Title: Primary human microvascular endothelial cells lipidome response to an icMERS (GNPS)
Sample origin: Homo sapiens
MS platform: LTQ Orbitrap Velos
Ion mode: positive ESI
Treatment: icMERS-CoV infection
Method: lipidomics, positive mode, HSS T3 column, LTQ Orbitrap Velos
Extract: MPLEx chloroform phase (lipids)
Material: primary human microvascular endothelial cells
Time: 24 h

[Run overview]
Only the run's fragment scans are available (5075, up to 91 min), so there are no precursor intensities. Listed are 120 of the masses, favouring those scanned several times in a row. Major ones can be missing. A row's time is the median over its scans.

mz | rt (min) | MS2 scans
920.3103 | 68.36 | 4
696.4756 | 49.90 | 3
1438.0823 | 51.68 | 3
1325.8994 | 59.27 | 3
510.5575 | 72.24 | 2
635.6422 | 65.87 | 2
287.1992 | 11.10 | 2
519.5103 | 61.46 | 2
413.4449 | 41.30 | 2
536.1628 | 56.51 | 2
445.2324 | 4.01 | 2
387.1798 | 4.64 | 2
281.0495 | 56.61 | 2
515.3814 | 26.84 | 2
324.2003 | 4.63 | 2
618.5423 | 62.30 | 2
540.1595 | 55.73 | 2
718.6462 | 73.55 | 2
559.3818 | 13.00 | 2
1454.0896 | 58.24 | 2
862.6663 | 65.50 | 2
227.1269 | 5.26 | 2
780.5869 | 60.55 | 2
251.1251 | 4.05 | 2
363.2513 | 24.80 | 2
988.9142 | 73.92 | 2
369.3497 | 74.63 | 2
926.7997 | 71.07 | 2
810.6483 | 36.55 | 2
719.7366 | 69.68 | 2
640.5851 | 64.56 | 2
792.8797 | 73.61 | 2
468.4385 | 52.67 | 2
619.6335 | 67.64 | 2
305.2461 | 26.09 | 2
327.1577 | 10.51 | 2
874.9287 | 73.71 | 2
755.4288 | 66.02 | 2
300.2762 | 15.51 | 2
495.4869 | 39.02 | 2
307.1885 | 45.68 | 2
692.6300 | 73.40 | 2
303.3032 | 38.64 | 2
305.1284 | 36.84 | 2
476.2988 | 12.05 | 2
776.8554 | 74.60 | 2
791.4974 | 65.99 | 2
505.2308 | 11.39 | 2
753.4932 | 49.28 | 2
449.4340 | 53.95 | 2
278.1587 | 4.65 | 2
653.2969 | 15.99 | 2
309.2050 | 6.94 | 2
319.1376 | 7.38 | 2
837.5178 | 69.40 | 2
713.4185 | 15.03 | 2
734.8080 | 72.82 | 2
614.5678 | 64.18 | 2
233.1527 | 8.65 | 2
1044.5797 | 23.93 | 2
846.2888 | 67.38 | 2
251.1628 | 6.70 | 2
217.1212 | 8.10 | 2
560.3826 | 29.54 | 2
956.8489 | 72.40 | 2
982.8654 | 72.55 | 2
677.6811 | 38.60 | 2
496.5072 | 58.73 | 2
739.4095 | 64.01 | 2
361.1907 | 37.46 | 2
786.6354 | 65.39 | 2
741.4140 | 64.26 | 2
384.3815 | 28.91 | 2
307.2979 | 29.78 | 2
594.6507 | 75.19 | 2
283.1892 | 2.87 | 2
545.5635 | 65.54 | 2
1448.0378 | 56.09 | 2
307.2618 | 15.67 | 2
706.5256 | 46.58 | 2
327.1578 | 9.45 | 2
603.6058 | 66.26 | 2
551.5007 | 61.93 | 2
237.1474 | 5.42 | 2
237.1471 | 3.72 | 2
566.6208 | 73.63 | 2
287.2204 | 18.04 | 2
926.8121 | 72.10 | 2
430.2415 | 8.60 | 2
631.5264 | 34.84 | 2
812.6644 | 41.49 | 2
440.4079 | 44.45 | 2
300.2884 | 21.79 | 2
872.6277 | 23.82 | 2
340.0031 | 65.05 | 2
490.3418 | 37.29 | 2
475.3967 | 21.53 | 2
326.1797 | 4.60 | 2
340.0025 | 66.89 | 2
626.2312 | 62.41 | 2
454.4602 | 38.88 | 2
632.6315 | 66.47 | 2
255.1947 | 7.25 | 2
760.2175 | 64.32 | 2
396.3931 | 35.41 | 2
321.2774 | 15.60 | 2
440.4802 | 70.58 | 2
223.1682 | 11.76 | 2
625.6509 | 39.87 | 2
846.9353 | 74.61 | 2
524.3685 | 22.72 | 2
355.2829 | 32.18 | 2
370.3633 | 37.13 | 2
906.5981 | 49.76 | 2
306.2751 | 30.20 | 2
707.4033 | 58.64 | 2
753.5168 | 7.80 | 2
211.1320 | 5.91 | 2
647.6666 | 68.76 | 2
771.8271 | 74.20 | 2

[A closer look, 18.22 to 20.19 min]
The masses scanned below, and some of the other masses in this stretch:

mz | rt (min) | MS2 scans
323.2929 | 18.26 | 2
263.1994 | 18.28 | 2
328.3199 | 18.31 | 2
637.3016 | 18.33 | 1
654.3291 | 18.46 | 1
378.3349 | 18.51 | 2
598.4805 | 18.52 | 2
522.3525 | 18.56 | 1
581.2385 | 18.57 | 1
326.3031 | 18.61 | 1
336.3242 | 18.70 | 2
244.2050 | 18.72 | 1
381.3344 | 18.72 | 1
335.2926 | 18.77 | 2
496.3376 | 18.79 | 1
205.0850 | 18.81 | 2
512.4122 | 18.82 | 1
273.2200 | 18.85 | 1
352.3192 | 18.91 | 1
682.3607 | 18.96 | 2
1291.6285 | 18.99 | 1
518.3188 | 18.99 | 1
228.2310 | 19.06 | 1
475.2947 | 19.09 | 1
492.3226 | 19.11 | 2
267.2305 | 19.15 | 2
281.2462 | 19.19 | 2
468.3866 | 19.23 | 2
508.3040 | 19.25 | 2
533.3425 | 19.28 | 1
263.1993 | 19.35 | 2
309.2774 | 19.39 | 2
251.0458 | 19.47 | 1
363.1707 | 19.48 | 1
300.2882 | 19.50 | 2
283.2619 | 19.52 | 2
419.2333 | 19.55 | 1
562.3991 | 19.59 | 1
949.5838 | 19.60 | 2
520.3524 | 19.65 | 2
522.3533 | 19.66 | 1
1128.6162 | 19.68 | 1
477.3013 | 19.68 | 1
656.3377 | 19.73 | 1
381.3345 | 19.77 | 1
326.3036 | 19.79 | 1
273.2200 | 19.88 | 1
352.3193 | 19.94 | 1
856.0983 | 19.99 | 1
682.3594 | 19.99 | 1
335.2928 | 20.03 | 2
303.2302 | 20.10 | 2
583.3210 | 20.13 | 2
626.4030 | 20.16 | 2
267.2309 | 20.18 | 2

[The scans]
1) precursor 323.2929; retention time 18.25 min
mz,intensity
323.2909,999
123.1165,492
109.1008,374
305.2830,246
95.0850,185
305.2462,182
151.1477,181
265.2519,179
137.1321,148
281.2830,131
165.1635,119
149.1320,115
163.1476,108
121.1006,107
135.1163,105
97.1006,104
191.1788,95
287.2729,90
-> Ion formula C21H39O2+; adduct and structure open.
Peaks:
m/z 95.0850 C7H11+
m/z 97.1006 C7H13+
m/z 109.1008 C8H13+
m/z 121.1006 C9H13+
m/z 123.1165 C9H15+
m/z 135.1163 C10H15+
m/z 137.1321 C10H17+
m/z 149.1320 C11H17+
m/z 151.1477 C11H19+
m/z 163.1476 C12H19+
m/z 165.1635 C12H21+
m/z 191.1788 C14H23+
m/z 265.2519 C18H33O+ (C3H6O lost)
m/z 281.2830 C19H37O+ (C2H2O lost)
m/z 287.2729 C21H35+ (2 H2O lost)
m/z 305.2830 C21H37O+ (H2O lost)
m/z 323.2909 C21H39O2+ (precursor)

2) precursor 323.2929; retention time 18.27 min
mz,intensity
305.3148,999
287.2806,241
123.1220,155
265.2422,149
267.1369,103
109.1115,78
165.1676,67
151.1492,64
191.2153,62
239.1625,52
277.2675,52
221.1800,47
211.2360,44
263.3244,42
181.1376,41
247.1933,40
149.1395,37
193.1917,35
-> Ion formula probably C21H39O2+. A better scan would help confirm this. Much of the strong signal is not assigned to this ion.

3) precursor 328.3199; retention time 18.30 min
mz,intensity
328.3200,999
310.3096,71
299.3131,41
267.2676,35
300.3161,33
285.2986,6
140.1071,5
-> Ion formula C20H42NO2+; adduct and structure open.
Peaks:
m/z 140.1071 C8H14NO+
m/z 267.2676 C18H35O+ (C2H7NO lost)
m/z 310.3096 C20H40NO+ (H2O lost)
m/z 328.3200 C20H42NO2+ (precursor)

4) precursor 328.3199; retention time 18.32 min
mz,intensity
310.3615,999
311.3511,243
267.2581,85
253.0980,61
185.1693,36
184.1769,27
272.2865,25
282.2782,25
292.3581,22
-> Ion formula C20H42NO2+; adduct and structure open. Much of the strong signal is not assigned to this ion.

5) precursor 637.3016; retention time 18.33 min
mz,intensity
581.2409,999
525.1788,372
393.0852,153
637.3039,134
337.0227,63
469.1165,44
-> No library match. Candidate ion formulas, none certain: C27H50NaO15+, score 0.73; C29H49O15+, score 0.17. If right, neutral C27H50O15, [M+Na]+. Assuming C27H50NaO15+: peaks explained: 581.2409 C23H42NaO15+, 525.1788 C19H34NaO15+, 469.1165 C15H26NaO15+, 393.0852 C11H21O15+. Precursor loses C4H8 to 581.2409.

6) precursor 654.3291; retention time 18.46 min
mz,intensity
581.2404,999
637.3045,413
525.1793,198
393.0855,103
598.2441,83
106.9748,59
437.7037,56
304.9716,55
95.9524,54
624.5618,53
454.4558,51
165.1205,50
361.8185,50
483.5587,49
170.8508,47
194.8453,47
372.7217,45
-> Ion formula probably C33H54NO8P2+.
Candidates for C33H50O8P2 [M+NH4]+, with the chance of each:
CC(C)(C)c1ccc(OP2(=O)OCC3(CO2)COP(=O)(Oc2ccc(C(C)(C)C)cc2C(C)(C)C)OC3)c(C(C)(C)C)c1, p=33%
not listed, p=67%
Peaks:
m/z 393.0855 C15H23O8P2+
m/z 525.1793 C25H35O8P2+
m/z 581.2404 C29H43O8P2+ (C4H11N lost)
m/z 637.3045 C33H51O8P2+ (NH3 lost)

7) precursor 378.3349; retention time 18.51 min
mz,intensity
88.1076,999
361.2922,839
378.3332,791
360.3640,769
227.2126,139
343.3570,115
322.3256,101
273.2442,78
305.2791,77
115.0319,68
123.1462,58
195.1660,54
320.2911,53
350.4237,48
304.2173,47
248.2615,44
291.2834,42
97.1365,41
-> Ion formula probably C24H44NO2+. A better scan would help confirm this. Much of the strong signal is not assigned to this ion.

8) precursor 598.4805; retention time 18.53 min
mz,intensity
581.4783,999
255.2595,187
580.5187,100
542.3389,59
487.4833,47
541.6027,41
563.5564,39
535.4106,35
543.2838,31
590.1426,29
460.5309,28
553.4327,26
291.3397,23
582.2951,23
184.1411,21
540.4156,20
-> Ion formula probably C38H64NO4+.
Peaks:
m/z 581.4783 C38H63NO3+•

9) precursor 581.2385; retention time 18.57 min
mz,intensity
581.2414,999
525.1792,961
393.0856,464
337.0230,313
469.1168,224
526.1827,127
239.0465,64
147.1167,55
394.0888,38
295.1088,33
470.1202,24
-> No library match. Candidate ion formulas, none certain: C23H42NaO15+, score 0.60. If right, neutral C23H42O15, [M+Na]+. Assuming C23H42NaO15+: assigned ions: 525.1792 C19H34NaO15+, 469.1168 C15H26NaO15+, 393.0856 C11H21O15+, 147.1167 C11H15+.

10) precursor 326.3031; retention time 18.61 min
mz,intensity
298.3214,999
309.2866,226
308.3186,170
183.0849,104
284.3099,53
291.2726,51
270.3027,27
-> Ion formula probably C20H40NO2+. Much of the strong signal is not assigned to this ion.

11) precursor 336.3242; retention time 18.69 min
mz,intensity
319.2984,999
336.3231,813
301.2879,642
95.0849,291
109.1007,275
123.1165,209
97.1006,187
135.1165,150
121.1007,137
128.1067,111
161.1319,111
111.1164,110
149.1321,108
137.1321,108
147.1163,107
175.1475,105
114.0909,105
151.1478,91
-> A weak lead: FA 22:2 amide, C22H41NO, [M+H]+.
Peaks:
m/z 95.0849 C7H11+
m/z 97.1006 C7H13+
m/z 109.1007 C8H13+
m/z 111.1164 C8H15+
m/z 114.0909 C6H12NO+
m/z 121.1007 C9H13+
m/z 123.1165 C9H15+
m/z 128.1067 C7H14NO+
m/z 135.1165 C10H15+
m/z 137.1321 C10H17+
m/z 147.1163 C11H15+
m/z 149.1321 C11H17+
m/z 151.1478 C11H19+
m/z 161.1319 C12H17+
m/z 175.1475 C13H19+
m/z 301.2879 C22H37+ (H2O + NH3 lost)
m/z 319.2984 C22H39O+ (NH3 lost)
m/z 336.3231 C22H42NO+ (precursor)

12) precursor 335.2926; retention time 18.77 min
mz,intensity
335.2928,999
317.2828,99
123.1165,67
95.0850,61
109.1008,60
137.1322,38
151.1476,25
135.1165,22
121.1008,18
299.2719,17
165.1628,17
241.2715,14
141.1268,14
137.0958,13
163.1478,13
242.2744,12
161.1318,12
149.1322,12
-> C22H39O2+; most likely C22H38O2 as [M+H]+. No structure assigned. Class: Fatty Acyls.
Peaks:
m/z 95.0850 C7H11+
m/z 109.1008 C8H13+
m/z 121.1008 C9H13+
m/z 123.1165 C9H15+
m/z 135.1165 C10H15+
m/z 137.0958 C9H13O+
m/z 137.1322 C10H17+
m/z 141.1268 C9H17O+
m/z 149.1322 C11H17+
m/z 151.1476 C11H19+
m/z 161.1318 C12H17+
m/z 163.1478 C12H19+
m/z 165.1628 C12H21+
m/z 299.2719 C22H35+ (2 H2O lost)
m/z 317.2828 C22H37O+ (H2O lost)
m/z 335.2928 C22H39O2+ (precursor)

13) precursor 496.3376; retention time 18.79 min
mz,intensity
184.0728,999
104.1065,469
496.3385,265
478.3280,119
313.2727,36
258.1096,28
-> [M+H]+ of LPC 16:0, C24H50NO7P (rule-based lipid annotation). The spectrum gives chain length, not branching or attachment site.
Peaks:
m/z 104.1065 C5H14NO+
m/z 184.0728 C5H15NO4P+
m/z 478.3280 C24H49NO6P+ (H2O lost)
m/z 496.3385 C24H51NO7P+ (precursor)

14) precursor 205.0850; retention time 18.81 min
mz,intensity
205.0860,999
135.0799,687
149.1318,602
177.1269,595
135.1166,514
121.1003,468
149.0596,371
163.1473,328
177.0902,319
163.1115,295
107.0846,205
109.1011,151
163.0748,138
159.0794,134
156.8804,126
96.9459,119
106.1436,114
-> Ion formula probably C12H13O3+.

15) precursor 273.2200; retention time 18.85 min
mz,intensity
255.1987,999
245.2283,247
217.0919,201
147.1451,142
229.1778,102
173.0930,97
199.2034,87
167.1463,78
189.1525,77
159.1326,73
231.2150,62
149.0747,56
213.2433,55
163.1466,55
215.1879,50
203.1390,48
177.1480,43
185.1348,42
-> Ion formula C19H29O+; adduct and structure open. A better scan would help confirm this. Much of the strong signal is not assigned to this ion.

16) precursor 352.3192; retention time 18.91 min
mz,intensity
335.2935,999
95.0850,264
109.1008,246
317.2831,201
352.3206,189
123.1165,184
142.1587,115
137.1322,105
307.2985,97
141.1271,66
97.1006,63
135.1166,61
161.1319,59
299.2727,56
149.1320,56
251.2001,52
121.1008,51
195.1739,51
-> Ion formula C22H42NO2+; adduct and structure open.
Peaks:
m/z 95.0850 C7H11+
m/z 97.1006 C7H13+
m/z 109.1008 C8H13+
m/z 121.1008 C9H13+
m/z 123.1165 C9H15+
m/z 135.1166 C10H15+
m/z 137.1322 C10H17+
m/z 141.1271 C9H17O+
m/z 142.1587 C9H20N+
m/z 149.1320 C11H17+
m/z 161.1319 C12H17+
m/z 195.1739 C13H23O+
m/z 251.2001 C16H27O2+
m/z 299.2727 C22H35+ (2 H2O + NH3 lost)
m/z 307.2985 C21H39O+ (CH3NO lost)
m/z 317.2831 C22H37O+ (H2O + NH3 lost)
m/z 335.2935 C22H39O2+ (NH3 lost)
m/z 352.3206 C22H42NO2+ (precursor)

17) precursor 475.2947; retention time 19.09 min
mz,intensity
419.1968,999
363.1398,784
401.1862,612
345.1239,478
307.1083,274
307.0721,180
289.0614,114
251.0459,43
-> Ion formula probably C28H44O4P+. Much of the strong signal is not assigned to this ion.

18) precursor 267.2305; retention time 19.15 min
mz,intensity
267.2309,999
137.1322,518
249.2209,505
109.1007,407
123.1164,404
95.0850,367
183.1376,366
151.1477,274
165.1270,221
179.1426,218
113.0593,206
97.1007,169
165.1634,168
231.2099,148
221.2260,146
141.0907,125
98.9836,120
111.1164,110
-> C17H31O2+; most likely C17H30O2 as [M+H]+. No structure assigned.
Candidates for C17H30O2 [M+H]+, with the chance of each:
4-dodecyl-2-methyl-2H-furan-5-one, CCCCCCCCCCCCC1=CC(C)OC1=O, p=22%
Capensifuranone, CCCC(C)CC(C)CC(C)C1OC(=O)C(C)=C1C, p=7%
2-heptyl-4-hexyl-2H-furan-5-one, CCCCCCCC1C=C(CCCCCC)C(=O)O1, p=6%
not listed, p=65%
Peaks:
m/z 95.0850 C7H11+
m/z 97.1007 C7H13+
m/z 109.1007 C8H13+
m/z 111.1164 C8H15+
m/z 113.0593 C6H9O2+
m/z 123.1164 C9H15+
m/z 137.1322 C10H17+
m/z 141.0907 C8H13O2+
m/z 151.1477 C11H19+
m/z 165.1270 C11H17O+
m/z 165.1634 C12H21+
m/z 179.1426 C12H19O+ (C5H12O lost)
m/z 183.1376 C11H19O2+ (C6H12 lost)
m/z 221.2260 C16H29+ (CH2O2 lost)
m/z 231.2099 C17H27+ (2 H2O lost)
m/z 249.2209 C17H29O+ (H2O lost)
m/z 267.2309 C17H31O2+ (precursor)

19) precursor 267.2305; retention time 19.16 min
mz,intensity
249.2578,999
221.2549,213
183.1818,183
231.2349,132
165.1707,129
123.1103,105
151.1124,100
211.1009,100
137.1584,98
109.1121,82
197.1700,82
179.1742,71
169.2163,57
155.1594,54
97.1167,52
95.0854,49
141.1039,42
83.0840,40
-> Ion formula C17H31O2+; adduct and structure open. A better scan would help confirm this. Much of the strong signal is not assigned to this ion.

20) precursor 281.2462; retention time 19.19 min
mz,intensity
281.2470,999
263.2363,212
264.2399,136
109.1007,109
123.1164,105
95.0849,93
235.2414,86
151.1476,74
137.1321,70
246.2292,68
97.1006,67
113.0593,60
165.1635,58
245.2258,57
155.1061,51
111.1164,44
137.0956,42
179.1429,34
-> Ion formula C18H33O2+; adduct and structure open.
Peaks:
m/z 95.0849 C7H11+
m/z 97.1006 C7H13+
m/z 109.1007 C8H13+
m/z 111.1164 C8H15+
m/z 113.0593 C6H9O2+
m/z 123.1164 C9H15+
m/z 137.0956 C9H13O+
m/z 137.1321 C10H17+
m/z 151.1476 C11H19+
m/z 155.1061 C9H15O2+
m/z 165.1635 C12H21+
m/z 179.1429 C12H19O+
m/z 235.2414 C17H31+ (CH2O2 lost)
m/z 245.2258 C18H29+ (2 H2O lost)
m/z 263.2363 C18H31O+ (H2O lost)
m/z 281.2470 C18H33O2+ (precursor)

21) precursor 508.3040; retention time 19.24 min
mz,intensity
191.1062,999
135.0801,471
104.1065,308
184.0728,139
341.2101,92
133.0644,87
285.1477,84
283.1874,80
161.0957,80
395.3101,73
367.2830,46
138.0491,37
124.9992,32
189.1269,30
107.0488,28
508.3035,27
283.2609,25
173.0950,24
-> Ion formula C31H42NO5+; adduct and structure open. Class: Benzene and substituted derivatives.
Peaks:
m/z 133.0644 C9H9O+
m/z 135.0801 C9H11O+
m/z 161.0957 C11H13O+
m/z 191.1062 C12H15O2+
m/z 285.1477 C18H21O3+
m/z 341.2101 C22H29O3+
m/z 508.3035 C31H42NO5+ (precursor)

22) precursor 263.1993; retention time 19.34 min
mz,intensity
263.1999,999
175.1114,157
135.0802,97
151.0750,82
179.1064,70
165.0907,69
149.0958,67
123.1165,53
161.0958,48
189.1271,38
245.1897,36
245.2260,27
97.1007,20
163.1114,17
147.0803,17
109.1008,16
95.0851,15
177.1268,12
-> Ion formula C17H27O2+; adduct and structure open.
Peaks:
m/z 95.0851 C7H11+
m/z 97.1007 C7H13+
m/z 109.1008 C8H13+
m/z 123.1165 C9H15+
m/z 135.0802 C9H11O+
m/z 147.0803 C10H11O+
m/z 149.0958 C10H13O+
m/z 151.0750 C9H11O2+
m/z 161.0958 C11H13O+
m/z 163.1114 C11H15O+
m/z 165.0907 C10H13O2+ (C7H14 lost)
m/z 175.1114 C12H15O+ (C5H12O lost)
m/z 177.1268 C12H17O+ (C5H10O lost)
m/z 179.1064 C11H15O2+ (C6H12 lost)
m/z 189.1271 C13H17O+ (C4H10O lost)
m/z 245.1897 C17H25O+ (H2O lost)
m/z 263.1999 C17H27O2+ (precursor)

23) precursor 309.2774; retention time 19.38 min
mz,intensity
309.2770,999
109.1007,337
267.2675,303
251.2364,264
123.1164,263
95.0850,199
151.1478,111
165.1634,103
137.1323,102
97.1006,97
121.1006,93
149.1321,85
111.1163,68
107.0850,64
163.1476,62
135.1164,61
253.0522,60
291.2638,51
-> Ion formula C20H37O2+; adduct and structure open.
Peaks:
m/z 95.0850 C7H11+
m/z 97.1006 C7H13+
m/z 107.0850 C8H11+
m/z 109.1007 C8H13+
m/z 111.1163 C8H15+
m/z 121.1006 C9H13+
m/z 123.1164 C9H15+
m/z 135.1164 C10H15+
m/z 137.1323 C10H17+
m/z 149.1321 C11H17+
m/z 151.1478 C11H19+
m/z 163.1476 C12H19+
m/z 165.1634 C12H21+
m/z 251.2364 C17H31O+ (C3H6O lost)
m/z 267.2675 C18H35O+ (C2H2O lost)
m/z 309.2770 C20H37O2+ (precursor)

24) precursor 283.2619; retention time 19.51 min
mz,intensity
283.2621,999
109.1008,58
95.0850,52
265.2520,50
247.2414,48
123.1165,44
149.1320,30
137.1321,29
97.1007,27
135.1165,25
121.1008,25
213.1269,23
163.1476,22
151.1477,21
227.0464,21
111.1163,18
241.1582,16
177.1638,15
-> C18H35O2+; most likely C18H34O2 as [M+H]+. No structure assigned.
Peaks:
m/z 95.0850 C7H11+
m/z 97.1007 C7H13+
m/z 109.1008 C8H13+
m/z 111.1163 C8H15+
m/z 121.1008 C9H13+
m/z 123.1165 C9H15+
m/z 135.1165 C10H15+
m/z 137.1321 C10H17+
m/z 149.1320 C11H17+
m/z 151.1477 C11H19+
m/z 247.2414 C18H31+ (2 H2O lost)
m/z 265.2520 C18H33O+ (H2O lost)
m/z 283.2621 C18H35O2+ (precursor)

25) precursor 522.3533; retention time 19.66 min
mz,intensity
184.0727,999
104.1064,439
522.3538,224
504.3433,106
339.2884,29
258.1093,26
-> [M+H]+ of LPC 18:1, C26H52NO7P (rule-based lipid annotation). Double-bond position and branching are not determined.
Peaks:
m/z 104.1064 C5H14NO+
m/z 184.0727 C5H15NO4P+
m/z 504.3433 C26H51NO6P+ (H2O lost)
m/z 522.3538 C26H53NO7P+ (precursor)

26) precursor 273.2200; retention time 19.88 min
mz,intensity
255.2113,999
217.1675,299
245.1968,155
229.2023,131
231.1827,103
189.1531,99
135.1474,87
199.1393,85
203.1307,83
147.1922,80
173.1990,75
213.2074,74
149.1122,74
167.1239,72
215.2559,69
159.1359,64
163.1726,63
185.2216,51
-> Ion formula C19H29O+; adduct and structure open. A better scan would help confirm this.

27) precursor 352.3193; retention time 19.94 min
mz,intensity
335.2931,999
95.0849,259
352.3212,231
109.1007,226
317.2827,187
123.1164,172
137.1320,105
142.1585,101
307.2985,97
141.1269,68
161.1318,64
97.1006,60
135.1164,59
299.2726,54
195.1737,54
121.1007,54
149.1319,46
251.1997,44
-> Ion formula C22H42NO2+; adduct and structure open.
Peaks:
m/z 95.0849 C7H11+
m/z 97.1006 C7H13+
m/z 109.1007 C8H13+
m/z 121.1007 C9H13+
m/z 123.1164 C9H15+
m/z 135.1164 C10H15+
m/z 137.1320 C10H17+
m/z 141.1269 C9H17O+
m/z 142.1585 C9H20N+
m/z 149.1319 C11H17+
m/z 161.1318 C12H17+
m/z 195.1737 C13H23O+
m/z 251.1997 C16H27O2+
m/z 299.2726 C22H35+ (2 H2O + NH3 lost)
m/z 307.2985 C21H39O+ (CH3NO lost)
m/z 317.2827 C22H37O+ (H2O + NH3 lost)
m/z 335.2931 C22H39O2+ (NH3 lost)
m/z 352.3212 C22H42NO2+ (precursor)

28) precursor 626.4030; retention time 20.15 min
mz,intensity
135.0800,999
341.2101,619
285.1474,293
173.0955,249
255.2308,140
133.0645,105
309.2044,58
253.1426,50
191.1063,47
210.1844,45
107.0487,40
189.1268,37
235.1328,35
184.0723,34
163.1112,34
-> C37H56NO7+; most likely C37H52O7 as [M+NH4]+. No structure assigned. Class: Benzene and substituted derivatives.
Peaks:
m/z 133.0645 C9H9O+
m/z 135.0800 C9H11O+
m/z 173.0955 C12H13O+
m/z 191.1063 C12H15O2+
m/z 210.1844 C13H24NO+
m/z 253.1426 C14H21O4+
m/z 255.2308 C16H31O2+
m/z 285.1474 C18H21O3+
m/z 309.2044 C18H29O4+
m/z 341.2101 C22H29O3+

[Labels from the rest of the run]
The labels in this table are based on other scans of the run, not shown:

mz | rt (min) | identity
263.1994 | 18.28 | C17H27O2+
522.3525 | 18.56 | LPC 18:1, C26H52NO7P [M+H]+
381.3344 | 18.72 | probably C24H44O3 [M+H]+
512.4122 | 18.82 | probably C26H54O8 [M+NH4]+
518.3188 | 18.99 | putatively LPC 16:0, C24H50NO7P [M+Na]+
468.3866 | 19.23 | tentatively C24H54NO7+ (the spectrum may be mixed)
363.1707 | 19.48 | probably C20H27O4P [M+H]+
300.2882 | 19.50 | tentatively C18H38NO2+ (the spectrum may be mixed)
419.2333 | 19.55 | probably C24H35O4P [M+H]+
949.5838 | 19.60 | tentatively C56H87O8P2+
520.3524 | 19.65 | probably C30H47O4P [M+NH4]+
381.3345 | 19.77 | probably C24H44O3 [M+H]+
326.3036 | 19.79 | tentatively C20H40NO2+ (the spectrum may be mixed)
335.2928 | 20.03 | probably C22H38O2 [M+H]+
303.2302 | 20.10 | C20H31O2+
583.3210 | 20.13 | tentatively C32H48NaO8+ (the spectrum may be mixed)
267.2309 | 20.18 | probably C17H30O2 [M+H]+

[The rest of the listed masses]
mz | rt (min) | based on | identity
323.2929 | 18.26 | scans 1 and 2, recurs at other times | C21H39O2+ (perhaps background, or a peak's tail)
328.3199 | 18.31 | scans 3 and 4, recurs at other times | C20H42NO2+ (perhaps background, or a peak's tail)
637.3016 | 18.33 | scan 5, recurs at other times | no label (perhaps background, or a peak's tail)
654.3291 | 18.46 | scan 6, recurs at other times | tentatively C33H54NO8P2+ (perhaps background, or a peak's tail)
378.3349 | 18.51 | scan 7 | tentatively C24H44NO2+ (the spectrum may be mixed)
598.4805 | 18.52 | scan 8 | tentatively C38H64NO4+
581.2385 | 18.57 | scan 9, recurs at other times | no label (perhaps background, or a peak's tail)
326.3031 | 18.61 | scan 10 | tentatively C20H40NO2+ (the spectrum may be mixed)
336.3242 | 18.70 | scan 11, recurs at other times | tentatively FA 22:2 amide, C22H41NO [M+H]+, usually a lab contaminant (perhaps background, or a peak's tail)
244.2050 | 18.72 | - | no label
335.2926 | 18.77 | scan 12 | probably C22H38O2 [M+H]+
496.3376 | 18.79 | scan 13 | LPC 16:0, C24H50NO7P [M+H]+
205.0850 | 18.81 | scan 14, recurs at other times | tentatively C12H13O3+ (perhaps background, or a peak's tail)
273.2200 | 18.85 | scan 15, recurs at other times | probably C19H29O+ (the spectrum may be mixed) (perhaps background, or a peak's tail)
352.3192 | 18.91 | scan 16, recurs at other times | C22H42NO2+ (perhaps background, or a peak's tail)
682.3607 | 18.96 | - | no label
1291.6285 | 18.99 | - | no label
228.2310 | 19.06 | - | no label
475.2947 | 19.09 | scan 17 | tentatively C28H44O4P+ (the spectrum may be mixed)
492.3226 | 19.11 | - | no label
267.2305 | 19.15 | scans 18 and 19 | probably C17H30O2 [M+H]+
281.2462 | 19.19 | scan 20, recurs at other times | C18H33O2+ (perhaps background, or a peak's tail)
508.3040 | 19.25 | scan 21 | C31H42NO5+
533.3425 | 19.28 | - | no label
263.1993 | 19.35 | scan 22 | C17H27O2+
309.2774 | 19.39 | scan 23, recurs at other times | C20H37O2+ (perhaps background, or a peak's tail)
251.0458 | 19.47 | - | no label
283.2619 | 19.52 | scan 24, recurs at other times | probably C18H34O2 [M+H]+ (perhaps background, or a peak's tail)
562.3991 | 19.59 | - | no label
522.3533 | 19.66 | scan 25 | LPC 18:1, C26H52NO7P [M+H]+
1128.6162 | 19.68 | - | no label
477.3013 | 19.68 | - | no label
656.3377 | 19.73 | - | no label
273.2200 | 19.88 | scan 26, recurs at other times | probably C19H29O+ (perhaps background, or a peak's tail)
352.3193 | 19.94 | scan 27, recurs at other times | C22H42NO2+ (perhaps background, or a peak's tail)
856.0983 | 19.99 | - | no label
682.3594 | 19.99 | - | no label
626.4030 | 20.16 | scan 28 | probably C37H52O7 [M+NH4]+